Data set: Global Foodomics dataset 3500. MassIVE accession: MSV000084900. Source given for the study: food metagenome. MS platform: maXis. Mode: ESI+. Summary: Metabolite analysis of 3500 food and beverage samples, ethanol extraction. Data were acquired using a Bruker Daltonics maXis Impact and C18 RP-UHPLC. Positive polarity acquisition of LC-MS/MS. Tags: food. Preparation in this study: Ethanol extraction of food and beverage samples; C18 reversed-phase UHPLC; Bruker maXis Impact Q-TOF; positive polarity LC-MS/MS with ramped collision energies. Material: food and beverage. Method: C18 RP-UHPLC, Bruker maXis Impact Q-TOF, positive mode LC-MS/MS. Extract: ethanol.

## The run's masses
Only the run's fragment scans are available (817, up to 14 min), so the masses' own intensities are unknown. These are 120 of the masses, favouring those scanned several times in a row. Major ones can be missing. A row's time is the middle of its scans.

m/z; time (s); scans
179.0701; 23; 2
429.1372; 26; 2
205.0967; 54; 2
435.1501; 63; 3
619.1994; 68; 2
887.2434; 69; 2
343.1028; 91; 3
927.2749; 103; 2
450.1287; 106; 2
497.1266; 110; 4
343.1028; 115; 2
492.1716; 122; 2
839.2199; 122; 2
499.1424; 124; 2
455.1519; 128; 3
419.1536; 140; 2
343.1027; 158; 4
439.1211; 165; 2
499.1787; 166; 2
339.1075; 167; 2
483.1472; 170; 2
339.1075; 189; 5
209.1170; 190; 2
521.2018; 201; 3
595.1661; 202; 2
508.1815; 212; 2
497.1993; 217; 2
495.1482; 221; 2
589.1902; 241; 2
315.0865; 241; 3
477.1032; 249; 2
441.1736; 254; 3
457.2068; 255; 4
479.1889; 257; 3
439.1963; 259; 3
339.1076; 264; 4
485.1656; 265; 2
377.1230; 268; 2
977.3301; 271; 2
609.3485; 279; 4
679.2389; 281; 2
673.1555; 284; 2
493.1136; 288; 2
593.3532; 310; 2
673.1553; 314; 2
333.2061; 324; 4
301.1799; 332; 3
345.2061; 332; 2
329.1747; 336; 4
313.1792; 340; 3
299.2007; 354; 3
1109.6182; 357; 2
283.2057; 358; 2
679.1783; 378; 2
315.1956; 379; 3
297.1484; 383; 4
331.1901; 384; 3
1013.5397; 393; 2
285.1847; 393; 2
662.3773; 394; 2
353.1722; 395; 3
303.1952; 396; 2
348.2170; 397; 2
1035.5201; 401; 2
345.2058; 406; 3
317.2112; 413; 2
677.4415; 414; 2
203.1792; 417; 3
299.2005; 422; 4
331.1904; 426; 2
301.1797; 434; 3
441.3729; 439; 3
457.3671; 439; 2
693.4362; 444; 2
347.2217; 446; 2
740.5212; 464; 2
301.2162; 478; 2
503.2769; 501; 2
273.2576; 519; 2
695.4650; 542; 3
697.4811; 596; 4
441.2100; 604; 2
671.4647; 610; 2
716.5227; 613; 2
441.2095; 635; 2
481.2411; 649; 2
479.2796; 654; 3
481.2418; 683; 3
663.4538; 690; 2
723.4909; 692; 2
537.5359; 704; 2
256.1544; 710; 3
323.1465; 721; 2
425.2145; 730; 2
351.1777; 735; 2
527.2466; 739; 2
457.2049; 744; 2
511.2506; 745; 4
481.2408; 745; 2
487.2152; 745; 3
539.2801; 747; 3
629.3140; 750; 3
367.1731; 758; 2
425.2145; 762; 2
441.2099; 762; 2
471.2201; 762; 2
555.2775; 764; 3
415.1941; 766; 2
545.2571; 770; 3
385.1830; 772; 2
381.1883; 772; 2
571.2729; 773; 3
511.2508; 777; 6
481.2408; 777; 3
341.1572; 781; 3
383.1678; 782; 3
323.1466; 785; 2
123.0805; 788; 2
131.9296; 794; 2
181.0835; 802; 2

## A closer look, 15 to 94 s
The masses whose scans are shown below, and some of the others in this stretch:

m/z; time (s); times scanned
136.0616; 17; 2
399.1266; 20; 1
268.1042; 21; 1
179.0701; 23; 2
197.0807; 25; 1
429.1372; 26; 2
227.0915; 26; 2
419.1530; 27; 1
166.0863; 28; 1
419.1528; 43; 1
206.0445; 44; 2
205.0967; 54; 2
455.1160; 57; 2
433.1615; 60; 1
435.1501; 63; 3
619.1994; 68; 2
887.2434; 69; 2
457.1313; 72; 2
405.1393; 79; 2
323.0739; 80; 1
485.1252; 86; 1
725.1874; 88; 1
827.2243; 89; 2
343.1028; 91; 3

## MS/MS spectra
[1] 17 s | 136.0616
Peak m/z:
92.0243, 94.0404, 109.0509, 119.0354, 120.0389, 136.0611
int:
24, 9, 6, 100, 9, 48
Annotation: Ion formula C5H6N5+; adduct and structure open. Estimated probability 1.00. Class: Imidazopyrimidines.
Fragment ions: m/z 136.0611 precursor; m/z 119.0354 C5H3N4+; m/z 109.0509 C4H5N4+; m/z 94.0404 C4H4N3+; m/z 92.0243 C4H2N3+

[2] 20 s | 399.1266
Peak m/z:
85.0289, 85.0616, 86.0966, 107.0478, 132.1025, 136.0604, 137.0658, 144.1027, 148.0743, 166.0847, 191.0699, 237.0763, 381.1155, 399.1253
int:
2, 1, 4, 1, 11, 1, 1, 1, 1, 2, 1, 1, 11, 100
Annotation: Neutral losses: H2O to 381.1155. Small ions: 86.0966 C5H12N+, 85.0289 C4H5O2+. Often a marker: 86.0966 (leucine or isoleucine immonium); isomers are possible. No formula scored well. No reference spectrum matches.

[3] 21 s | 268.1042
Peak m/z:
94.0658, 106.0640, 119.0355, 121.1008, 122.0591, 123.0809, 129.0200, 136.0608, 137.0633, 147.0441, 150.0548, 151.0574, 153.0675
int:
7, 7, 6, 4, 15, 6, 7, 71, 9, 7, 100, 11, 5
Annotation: [M+H]+ of C10H13N5O4, probably Adenosine, Nc1ncnc2c1ncn2C1OC(CO)C(O)C1O. Estimated probability 0.72. Class: Purine nucleosides.
Structure candidates for C10H13N5O4 [M+H]+, most likely first: Adenosine, Nc1ncnc2c1ncn2C1OC(CO)C(O)C1O, p=0.72; something else, p=0.28
Fragment ions: m/z 150.0548 C8H8NO2+; m/z 122.0591 C7H8NO+; m/z 119.0355 C5H3N4+; m/z 94.0658 C6H8N+

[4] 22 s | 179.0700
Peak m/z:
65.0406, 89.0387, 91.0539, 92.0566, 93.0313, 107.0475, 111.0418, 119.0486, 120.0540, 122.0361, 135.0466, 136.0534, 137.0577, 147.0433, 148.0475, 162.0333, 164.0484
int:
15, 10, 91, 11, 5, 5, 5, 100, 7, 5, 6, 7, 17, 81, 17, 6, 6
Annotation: Ion formula C10H11O3+; adduct and structure open. Another ion of the same compound would help confirm this. Estimated probability 0.98.
Fragment ions: m/z 147.0433 C9H7O2+; m/z 119.0486 C8H7O+; m/z 91.0539 C7H7+; m/z 89.0387 C7H5+

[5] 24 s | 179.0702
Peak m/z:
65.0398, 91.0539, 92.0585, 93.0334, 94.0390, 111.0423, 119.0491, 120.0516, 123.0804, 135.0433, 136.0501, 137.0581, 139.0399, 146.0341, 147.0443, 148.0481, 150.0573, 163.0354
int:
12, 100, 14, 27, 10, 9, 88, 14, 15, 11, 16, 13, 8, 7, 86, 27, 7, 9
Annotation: Ion formula C10H11O3+; adduct and structure open. Another ion of the same compound would help confirm this. Estimated probability 0.98.
Fragment ions: m/z 147.0443 C9H7O2+; m/z 135.0433 C8H7O2+; m/z 123.0804 C8H11O+; m/z 119.0491 C8H7O+; m/z 93.0334 C6H5O+; m/z 91.0539 C7H7+

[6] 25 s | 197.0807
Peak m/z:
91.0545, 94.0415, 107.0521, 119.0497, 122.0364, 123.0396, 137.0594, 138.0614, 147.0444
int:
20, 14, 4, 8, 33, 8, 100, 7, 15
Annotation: Tentatively 4Hydroxy3MEthoxyPhenylPropionic acid, COc1cc(CCC(=O)O)ccc1O or a related isomer (C10H12O4, [M+H]+). Estimated probability 0.62.
Structure candidates for C10H12O4 [M+H]+, most likely first: 4Hydroxy3MEthoxyPhenylPropionic acid, COc1cc(CCC(=O)O)ccc1O, p=0.15; COc1cc(CC(=O)CO)ccc1O, p=0.09; 1-(4-hydroxy-3-methoxyphenyl)-2-methoxyethanone, COCC(=O)c1ccc(O)c(OC)c1, p=0.08; something else, p=0.68
Fragment ions: m/z 147.0444 C9H7O2+; m/z 137.0594 C8H9O2+; m/z 122.0364 C7H6O2+•; m/z 119.0497 C8H7O+; m/z 94.0415 C6H6O+•; m/z 91.0545 C7H7+

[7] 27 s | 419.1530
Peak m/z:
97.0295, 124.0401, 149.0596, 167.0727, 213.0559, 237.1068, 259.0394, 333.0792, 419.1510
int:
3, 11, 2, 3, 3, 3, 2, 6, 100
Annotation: Candidate ion formulas, none certain: C22H25ClFN2O3+ 0.24. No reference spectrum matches.

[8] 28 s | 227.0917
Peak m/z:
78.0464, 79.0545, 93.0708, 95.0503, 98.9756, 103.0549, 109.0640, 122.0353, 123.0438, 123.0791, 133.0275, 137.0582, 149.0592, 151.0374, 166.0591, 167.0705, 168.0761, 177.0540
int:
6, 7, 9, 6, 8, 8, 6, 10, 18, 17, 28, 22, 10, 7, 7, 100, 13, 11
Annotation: Likely formula C11H14O5 ([M+H]+, ion C11H15O5+). Estimated probability 0.78.
Fragment ions: m/z 177.0540 C10H9O3+; m/z 167.0705 C9H11O3+; m/z 149.0592 C9H9O2+; m/z 133.0275 C8H5O2+; m/z 123.0438 C7H7O2+; m/z 109.0640 C7H9O+; m/z 103.0549 C8H7+; m/z 79.0545 C6H7+

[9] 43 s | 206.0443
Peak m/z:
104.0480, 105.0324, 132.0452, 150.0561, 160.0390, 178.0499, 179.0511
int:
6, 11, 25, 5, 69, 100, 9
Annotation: Level 2: xanthurenic acid | C10H7NO4 | [M+H]+ | O=C(O)c1cc(O)c2cccc(O)c2n1 Isomers are not excluded. Belongs to Organoheterocyclic compounds / Quinolines and derivatives.
Fragment ions: m/z 178.0499 C9H8NO3+; m/z 160.0390 C9H6NO2+; m/z 132.0452 C8H6NO+

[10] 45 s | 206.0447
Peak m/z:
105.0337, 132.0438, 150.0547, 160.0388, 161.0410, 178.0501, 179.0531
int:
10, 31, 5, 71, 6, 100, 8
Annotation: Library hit: xanthurenic acid; C10H7NO4; [M+H]+; c1ccc2c(O)cc(C(=O)O)nc2c1O. Ambiguous: 6-hydroxykynurenic acid (O=C(O)c1cc(=O)c2cc(O)ccc2[nH]1) fits too. (Quinolines and derivatives).
Fragment ions: m/z 178.0501 C9H8NO3+; m/z 160.0388 C9H6NO2+; m/z 132.0438 C8H6NO+

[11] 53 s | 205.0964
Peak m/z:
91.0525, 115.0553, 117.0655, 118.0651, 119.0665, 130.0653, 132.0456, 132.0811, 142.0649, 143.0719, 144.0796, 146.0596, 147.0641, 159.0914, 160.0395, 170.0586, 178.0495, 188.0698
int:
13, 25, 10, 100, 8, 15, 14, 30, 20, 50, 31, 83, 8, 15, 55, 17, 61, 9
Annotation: Tentatively Tryptophan, NC(Cc1c[nH]c2ccccc12)C(=O)O (C11H12N2O2, [M+H]+). Estimated probability 0.69. Class: Indoles and derivatives.
Structure candidates for C11H12N2O2 [M+H]+, most likely first: Tryptophan, NC(Cc1c[nH]c2ccccc12)C(=O)O, p=0.69; something else, p=0.31
Fragment ions: m/z 188.0698 C11H10NO2+; m/z 160.0395 C9H6NO2+; m/z 159.0914 C10H11N2+; m/z 146.0596 C9H8NO+; m/z 143.0719 C10H9N+•; m/z 142.0649 C10H8N+; m/z 132.0811 C9H10N+; m/z 130.0653 C9H8N+; m/z 118.0651 C8H8N+; m/z 117.0655 C4H9N2O2+

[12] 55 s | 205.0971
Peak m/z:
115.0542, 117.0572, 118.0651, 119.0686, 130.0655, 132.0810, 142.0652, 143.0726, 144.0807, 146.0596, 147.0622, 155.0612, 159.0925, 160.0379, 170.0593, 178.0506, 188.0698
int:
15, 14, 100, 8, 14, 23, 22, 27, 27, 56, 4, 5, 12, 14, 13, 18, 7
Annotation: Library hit: Tryptophan; C11H12N2O2; [M+H]+; NC(Cc1c[nH]c2ccccc12)C(=O)O.
Fragment ions: m/z 188.0698 C11H10NO2+; m/z 170.0593 C11H8NO+; m/z 146.0596 C9H8NO+; m/z 144.0807 C10H10N+; m/z 143.0726 C10H9N+•; m/z 142.0652 C10H8N+; m/z 132.0810 C9H10N+; m/z 130.0655 C9H8N+ indolylmethyl (quinolinium); m/z 118.0651 C8H8N+; m/z 117.0572 C8H7N+•; m/z 115.0542 C9H7+

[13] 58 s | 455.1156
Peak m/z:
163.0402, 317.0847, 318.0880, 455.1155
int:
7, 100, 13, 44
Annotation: Likely formula C18H24O12 ([M+Na]+, ion C18H24NaO12+). This scan alone may not settle the call. Estimated probability 0.90.
Structure candidates for C18H24O12 [M+Na]+, most likely first: Griselinoside, COC(=O)C1=COC(OC2OC(CO)C(O)C(O)C2O)C2C(C(=O)OC)CC(=O)C12, p=0.21; Asperulosidic acid, CC(=O)OCC1=CC(O)C2C(C(=O)O)=COC(OC3OC(CO)C(O)C(O)C3O)C12, p=0.07; something else, p=0.72
Fragment ions: m/z 455.1155 precursor; m/z 317.0847 C11H18NaO9+

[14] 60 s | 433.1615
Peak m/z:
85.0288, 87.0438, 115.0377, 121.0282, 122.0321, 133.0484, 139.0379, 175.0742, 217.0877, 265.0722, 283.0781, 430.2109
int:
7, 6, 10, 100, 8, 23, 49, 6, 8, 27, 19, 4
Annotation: Small ions: 87.0438 C4H7O2+, 85.0288 C4H5O2+. No formula scored well. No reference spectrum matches.

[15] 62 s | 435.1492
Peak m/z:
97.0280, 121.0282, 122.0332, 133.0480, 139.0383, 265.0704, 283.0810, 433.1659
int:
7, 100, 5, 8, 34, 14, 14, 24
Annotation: Tentatively O=C(OCC1OC(OCC(O)C(O)C(O)CO)C(O)C(O)C1O)c1ccc(O)cc1 or a related isomer (C18H26O12, [M+H]+). Estimated probability 0.50.
Structure candidates for C18H26O12 [M+H]+, most likely first: O=C(OCC1OC(OCC(O)C(O)C(O)CO)C(O)C(O)C1O)c1ccc(O)cc1, p=0.13; something else, p=0.87
Fragment ions: m/z 283.0810 C13H15O7+; m/z 139.0383 C7H7O3+; m/z 121.0282 C7H5O2+; m/z 97.0280 C5H5O2+

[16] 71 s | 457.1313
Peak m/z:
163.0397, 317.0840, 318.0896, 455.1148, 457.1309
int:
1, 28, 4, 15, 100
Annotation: Ion formula probably C18H26NaO12+. Estimated probability 0.80.
Fragment ions: m/z 457.1309 precursor; m/z 317.0840 C11H18NaO9+; m/z 163.0397 C9H7O3+

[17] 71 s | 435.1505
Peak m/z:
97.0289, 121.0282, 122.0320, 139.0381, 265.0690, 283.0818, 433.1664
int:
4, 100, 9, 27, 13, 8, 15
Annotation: Tentatively O=C(OCC1OC(OCC(O)C(O)C(O)CO)C(O)C(O)C1O)c1ccc(O)cc1 or a related isomer (C18H26O12, [M+H]+). Estimated probability 0.50.
Structure candidates for C18H26O12 [M+H]+, most likely first: O=C(OCC1OC(OCC(O)C(O)C(O)CO)C(O)C(O)C1O)c1ccc(O)cc1, p=0.13; something else, p=0.87
Fragment ions: m/z 283.0818 C13H15O7+; m/z 139.0381 C7H7O3+; m/z 121.0282 C7H5O2+; m/z 97.0289 C5H5O2+

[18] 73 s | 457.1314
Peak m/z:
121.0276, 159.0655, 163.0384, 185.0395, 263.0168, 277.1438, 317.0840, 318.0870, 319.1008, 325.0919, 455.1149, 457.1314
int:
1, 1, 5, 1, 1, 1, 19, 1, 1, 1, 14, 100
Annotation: Ion formula probably C18H26NaO12+. Estimated probability 0.80.
Fragment ions: m/z 457.1314 precursor; m/z 325.0919 C15H17O8+; m/z 317.0840 C11H18NaO9+; m/z 277.1438 C16H21O4+; m/z 263.0168 C10H8NaO7+; m/z 163.0384 C9H7O3+; m/z 159.0655 C7H11O4+; m/z 121.0276 C7H5O2+

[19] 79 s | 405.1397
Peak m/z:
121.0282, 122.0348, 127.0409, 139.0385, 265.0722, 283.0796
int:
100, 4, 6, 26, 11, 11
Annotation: Small ions: 139.0385 C7H7O3+. Candidate ion formulas, none certain: C18H21N4O7+ 0.26. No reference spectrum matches.

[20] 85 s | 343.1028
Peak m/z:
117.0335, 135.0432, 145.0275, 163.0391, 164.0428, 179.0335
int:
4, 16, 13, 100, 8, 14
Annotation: Tentatively Caffeic acid hexoside, O=C(C=Cc1ccc(O)c(O)c1)OC1OC(CO)C(O)C(O)C1O or a related isomer (C15H18O9, [M+H]+). Estimated probability 0.59. Class: Cinnamic acids and derivatives.
Fragment ions: m/z 179.0335 C9H7O4+; m/z 163.0391 C9H7O3+; m/z 145.0275 C9H5O2+; m/z 135.0432 C8H7O2+; m/z 117.0335 C8H5O+

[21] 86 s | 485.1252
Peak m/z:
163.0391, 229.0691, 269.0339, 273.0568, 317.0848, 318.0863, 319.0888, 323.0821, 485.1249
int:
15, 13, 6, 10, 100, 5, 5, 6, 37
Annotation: Likely formula C19H26O13 ([M+Na]+, ion C19H26NaO13+). Estimated probability 0.97.
Fragment ions: m/z 485.1249 precursor; m/z 323.0821 C8H19O13+; m/z 317.0848 C11H18NaO9+; m/z 273.0568 C9H14NaO8+; m/z 163.0391 C9H7O3+

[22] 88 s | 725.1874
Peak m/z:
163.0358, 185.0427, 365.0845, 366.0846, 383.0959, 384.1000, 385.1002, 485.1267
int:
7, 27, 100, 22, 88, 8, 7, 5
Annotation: Likely formula C30H38O19 ([M+Na]+, ion C30H38NaO19+). Estimated probability 0.84.
Fragment ions: m/z 365.0845 C15H18NaO9+; m/z 185.0427 C6H10NaO5+; m/z 163.0358 C7H8NaO3+

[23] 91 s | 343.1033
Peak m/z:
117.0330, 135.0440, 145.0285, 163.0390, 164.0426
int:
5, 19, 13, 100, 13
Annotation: Tentatively Caffeic acid hexoside, O=C(C=Cc1ccc(O)c(O)c1)OC1OC(CO)C(O)C(O)C1O or a related isomer (C15H18O9, [M+H]+). Estimated probability 0.60. Class: Cinnamic acids and derivatives.
Fragment ions: m/z 163.0390 C9H7O3+; m/z 145.0285 C9H5O2+; m/z 135.0440 C8H7O2+; m/z 117.0330 C8H5O+

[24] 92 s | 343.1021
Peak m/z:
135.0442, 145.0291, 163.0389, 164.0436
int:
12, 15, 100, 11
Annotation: Tentatively Caffeic acid hexoside, O=C(C=Cc1ccc(O)c(O)c1)OC1OC(CO)C(O)C(O)C1O or a related isomer (C15H18O9, [M+H]+). Estimated probability 0.60.
Fragment ions: m/z 163.0389 C9H7O3+; m/z 145.0291 C9H5O2+; m/z 135.0442 C8H7O2+

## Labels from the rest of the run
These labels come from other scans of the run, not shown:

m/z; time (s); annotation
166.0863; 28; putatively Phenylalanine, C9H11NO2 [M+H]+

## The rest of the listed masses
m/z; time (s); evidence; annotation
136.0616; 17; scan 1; C5H6N5+
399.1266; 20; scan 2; unlabelled
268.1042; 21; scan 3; likely Adenosine, C10H13N5O4 [M+H]+
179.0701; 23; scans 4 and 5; probably C10H11O3+
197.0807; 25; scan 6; tentatively 4Hydroxy3MEthoxyPhenylPropionic acid or an isomer, C10H12O4 [M+H]+
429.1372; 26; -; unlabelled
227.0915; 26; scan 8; probably C11H14O5 [M+H]+
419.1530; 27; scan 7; unlabelled
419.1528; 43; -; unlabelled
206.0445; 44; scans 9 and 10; putatively xanthurenic acid, C10H7NO4 [M+H]+
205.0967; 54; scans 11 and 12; putatively Tryptophan, C11H12N2O2 [M+H]+
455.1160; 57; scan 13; probably C18H24O12 [M+Na]+
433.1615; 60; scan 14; unlabelled
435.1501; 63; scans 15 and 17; tentatively O=C(OCC1OC(OCC(O)C(O)C(O)CO)C(O)C(O)C1O)c1ccc(O)cc1 or an isomer, C18H26O12 [M+H]+
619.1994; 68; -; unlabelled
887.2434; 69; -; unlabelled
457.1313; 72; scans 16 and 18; tentatively C18H26NaO12+
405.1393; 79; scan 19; unlabelled
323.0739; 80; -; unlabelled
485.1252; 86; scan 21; probably C19H26O13 [M+Na]+
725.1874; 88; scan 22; probably C30H38O19 [M+Na]+
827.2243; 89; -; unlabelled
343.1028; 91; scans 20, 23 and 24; tentatively Caffeic acid hexoside or an isomer, C15H18O9 [M+H]+